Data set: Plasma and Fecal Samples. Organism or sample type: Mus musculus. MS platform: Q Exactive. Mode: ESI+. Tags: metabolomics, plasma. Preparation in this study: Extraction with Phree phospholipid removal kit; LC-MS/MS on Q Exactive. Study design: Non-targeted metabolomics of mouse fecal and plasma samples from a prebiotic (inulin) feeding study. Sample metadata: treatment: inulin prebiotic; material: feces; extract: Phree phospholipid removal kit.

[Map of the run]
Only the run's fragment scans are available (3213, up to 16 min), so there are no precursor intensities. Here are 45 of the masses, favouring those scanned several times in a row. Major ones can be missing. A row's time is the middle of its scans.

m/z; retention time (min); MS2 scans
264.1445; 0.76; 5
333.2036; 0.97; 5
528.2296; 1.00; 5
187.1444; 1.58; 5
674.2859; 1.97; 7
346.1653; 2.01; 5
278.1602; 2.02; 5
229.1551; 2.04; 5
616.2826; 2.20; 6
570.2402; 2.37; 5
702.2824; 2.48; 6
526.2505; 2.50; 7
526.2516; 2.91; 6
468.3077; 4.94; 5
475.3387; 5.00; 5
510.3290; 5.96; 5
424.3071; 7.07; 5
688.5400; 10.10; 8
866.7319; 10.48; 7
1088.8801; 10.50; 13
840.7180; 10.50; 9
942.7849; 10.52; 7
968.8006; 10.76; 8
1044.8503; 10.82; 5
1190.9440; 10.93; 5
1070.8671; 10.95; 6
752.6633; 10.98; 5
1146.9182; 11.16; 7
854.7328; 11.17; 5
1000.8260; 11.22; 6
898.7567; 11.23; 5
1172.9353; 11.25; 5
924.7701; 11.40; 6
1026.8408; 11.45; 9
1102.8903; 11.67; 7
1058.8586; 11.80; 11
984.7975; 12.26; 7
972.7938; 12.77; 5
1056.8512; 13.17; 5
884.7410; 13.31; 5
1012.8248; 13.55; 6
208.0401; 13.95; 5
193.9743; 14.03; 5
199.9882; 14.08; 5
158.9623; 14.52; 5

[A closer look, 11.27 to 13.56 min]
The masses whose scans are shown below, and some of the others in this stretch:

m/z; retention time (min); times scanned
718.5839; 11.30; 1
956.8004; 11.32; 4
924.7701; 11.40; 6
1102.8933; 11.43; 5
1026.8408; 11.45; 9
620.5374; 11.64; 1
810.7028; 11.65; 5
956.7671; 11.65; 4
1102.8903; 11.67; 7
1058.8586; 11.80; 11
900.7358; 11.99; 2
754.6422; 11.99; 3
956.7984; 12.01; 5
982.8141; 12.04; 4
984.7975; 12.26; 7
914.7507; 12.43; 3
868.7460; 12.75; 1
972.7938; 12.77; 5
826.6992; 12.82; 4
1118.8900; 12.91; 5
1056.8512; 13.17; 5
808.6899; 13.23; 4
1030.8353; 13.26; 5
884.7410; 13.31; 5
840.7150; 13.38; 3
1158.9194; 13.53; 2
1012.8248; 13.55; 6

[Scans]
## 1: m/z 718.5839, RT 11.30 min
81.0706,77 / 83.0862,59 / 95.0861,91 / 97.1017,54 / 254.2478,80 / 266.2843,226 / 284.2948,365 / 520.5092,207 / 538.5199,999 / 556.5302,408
A weak lead: HexCer 34:0;O3, C40H79NO9, [M+H]+. Estimated probability 0.60.
Peaks:
- 81.0706 = C6H9+
- 83.0862 = C6H11+
- 95.0861 = C7H11+
- 97.1017 = C7H13+
- 254.2478 = C16H32NO+
- 266.2843 = C18H36N+
- 284.2948 = C18H38NO+
- 520.5092 = C34H66NO2+
- 538.5199 = C34H68NO3+
- 556.5302 = C34H70NO4+

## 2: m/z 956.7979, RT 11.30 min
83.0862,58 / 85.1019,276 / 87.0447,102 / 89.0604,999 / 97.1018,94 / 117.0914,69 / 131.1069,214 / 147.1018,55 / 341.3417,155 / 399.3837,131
Ion formula probably C52H110NO13+. Estimated probability 0.53.
Peaks:
- 83.0862 = C6H11+
- 85.1019 = C6H13+
- 87.0447 = C4H7O2+
- 97.1018 = C7H13+
- 117.0914 = C6H13O2+
- 131.1069 = C7H15O2+
- 147.1018 = C7H15O3+
- 341.3417 = C22H45O2+
- 399.3837 = C25H51O3+

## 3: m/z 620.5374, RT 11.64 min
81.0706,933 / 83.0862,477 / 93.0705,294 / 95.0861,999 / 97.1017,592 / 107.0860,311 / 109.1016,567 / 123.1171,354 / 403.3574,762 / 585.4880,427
Low-mass fragments fit 123.1171 C9H15+, 109.1016 C8H13+, 107.0860 C8H11+, 97.1017 C7H13+, 95.0861 C7H11+, 93.0705 C7H9+, 83.0862 C6H11+, 81.0706 C6H9+. Ranked ion formulas (unconfirmed): C37H70N3O4+ 0.16.

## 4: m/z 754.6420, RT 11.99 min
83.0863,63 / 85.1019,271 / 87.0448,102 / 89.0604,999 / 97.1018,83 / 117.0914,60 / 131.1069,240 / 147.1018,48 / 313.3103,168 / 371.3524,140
Ion C41H88NO10+, likely [M+NH4]+ of C41H84O10; structure open. A better scan would help confirm this. Estimated probability 0.78.
Ranked candidates for C41H84O10 [M+NH4]+:
- CCCCCCCCCCCCCCOCC(C)OCC(C)OCC(C)OCC(C)OCC(C)OCC(C)OCC(C)OCC(C)OCC(C)O (in silico), p=15%
- something else, p=85%
Peaks:
- 83.0863 = C6H11+
- 85.1019 = C6H13+
- 87.0448 = C4H7O2+
- 97.1018 = C7H13+
- 117.0914 = C6H13O2+
- 131.1069 = C7H15O2+
- 147.1018 = C7H15O3+
- 313.3103 = C20H41O2+
- 371.3524 = C23H47O3+

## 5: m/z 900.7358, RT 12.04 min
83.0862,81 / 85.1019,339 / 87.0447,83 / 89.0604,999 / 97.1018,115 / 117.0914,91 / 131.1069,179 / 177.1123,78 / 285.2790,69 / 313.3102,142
Ion C48H102NO13+, likely [M+NH4]+ of C48H98O13; structure open. Estimated probability 0.80. Class: Organooxygen compounds.
Peaks:
- 83.0862 = C6H11+
- 85.1019 = C6H13+
- 87.0447 = C4H7O2+
- 97.1018 = C7H13+
- 117.0914 = C6H13O2+
- 131.1069 = C7H15O2+
- 285.2790 = C18H37O2+
- 313.3102 = C20H41O2+

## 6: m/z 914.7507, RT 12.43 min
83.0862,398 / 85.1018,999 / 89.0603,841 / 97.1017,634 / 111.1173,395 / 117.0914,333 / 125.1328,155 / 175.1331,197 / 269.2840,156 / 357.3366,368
Ion C49H104NO13+, likely [M+NH4]+ of C49H100O13; structure open. Estimated probability 0.79.
Peaks:
- 83.0862 = C6H11+
- 85.1018 = C6H13+
- 97.1017 = C7H13+
- 111.1173 = C8H15+
- 117.0914 = C6H13O2+
- 125.1328 = C9H17+
- 175.1331 = C9H19O3+
- 269.2840 = C18H37O+
- 357.3366 = C22H45O3+

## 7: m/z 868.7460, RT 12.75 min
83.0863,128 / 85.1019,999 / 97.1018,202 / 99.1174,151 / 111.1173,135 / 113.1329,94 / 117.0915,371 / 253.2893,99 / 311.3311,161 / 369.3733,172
Ion C48H102NO11+, likely [M+NH4]+ of C48H98O11; structure open. Estimated probability 0.72.
Ranked candidates for C48H98O11 [M+NH4]+:
- CCCCCCCCCCCCCCCCCCOCC(C)OCC(C)OCC(C)OCC(C)OCC(C)OCC(C)OCC(C)OCC(C)OCC(C)OCC(C)O (in silico), p=18%
- something else, p=82%
Peaks:
- 83.0863 = C6H11+
- 85.1019 = C6H13+
- 97.1018 = C7H13+
- 99.1174 = C7H15+
- 111.1173 = C8H15+
- 113.1329 = C8H17+
- 117.0915 = C6H13O2+
- 253.2893 = C18H37+
- 311.3311 = C21H43O+
- 369.3733 = C24H49O2+

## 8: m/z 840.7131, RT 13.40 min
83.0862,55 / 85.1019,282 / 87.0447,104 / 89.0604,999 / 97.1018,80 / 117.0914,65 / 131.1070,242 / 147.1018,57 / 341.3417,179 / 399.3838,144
Ion formula probably C46H98NO11+. Estimated probability 0.69.
Peaks:
- 83.0862 = C6H11+
- 85.1019 = C6H13+
- 87.0447 = C4H7O2+
- 97.1018 = C7H13+
- 117.0914 = C6H13O2+
- 131.1070 = C7H15O2+
- 147.1018 = C7H15O3+
- 341.3417 = C22H45O2+
- 399.3838 = C25H51O3+

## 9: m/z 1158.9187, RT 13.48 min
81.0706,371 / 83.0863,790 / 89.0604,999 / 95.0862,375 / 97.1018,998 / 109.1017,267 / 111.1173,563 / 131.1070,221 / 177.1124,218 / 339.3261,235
Low-mass fragments fit 131.1070 C7H15O2+, 111.1173 C8H15+, 109.1017 C8H13+, 97.1018 C7H13+, 95.0862 C7H11+, 89.0604 C4H9O2+, 83.0863 C6H11+, 81.0706 C6H9+.

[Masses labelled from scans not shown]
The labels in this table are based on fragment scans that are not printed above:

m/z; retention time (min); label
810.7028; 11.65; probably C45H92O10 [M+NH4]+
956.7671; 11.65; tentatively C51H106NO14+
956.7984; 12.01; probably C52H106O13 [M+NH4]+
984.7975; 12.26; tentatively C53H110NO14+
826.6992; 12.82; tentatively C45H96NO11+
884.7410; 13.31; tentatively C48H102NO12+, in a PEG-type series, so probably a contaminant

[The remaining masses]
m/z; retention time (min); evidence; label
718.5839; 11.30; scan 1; tentatively HexCer 34:0;O3, C40H79NO9 [M+H]+
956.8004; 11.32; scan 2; tentatively C52H110NO13+
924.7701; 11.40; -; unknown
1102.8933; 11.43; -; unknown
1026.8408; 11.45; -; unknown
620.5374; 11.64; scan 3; unknown
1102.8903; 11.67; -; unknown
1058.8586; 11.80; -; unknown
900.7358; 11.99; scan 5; probably C48H98O13 [M+NH4]+, in a PEG-type series, so probably a contaminant
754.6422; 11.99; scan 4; probably C41H84O10 [M+NH4]+
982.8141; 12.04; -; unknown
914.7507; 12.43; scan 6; probably C49H100O13 [M+NH4]+
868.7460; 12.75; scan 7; probably C48H98O11 [M+NH4]+
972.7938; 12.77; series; probably an ethoxylated polymer, one of a series 44.026 Da apart in neutral mass
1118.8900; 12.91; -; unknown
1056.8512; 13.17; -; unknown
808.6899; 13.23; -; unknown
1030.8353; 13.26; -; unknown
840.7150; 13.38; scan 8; tentatively C46H98NO11+, in a PEG-type series, so probably a contaminant
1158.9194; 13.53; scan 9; unknown
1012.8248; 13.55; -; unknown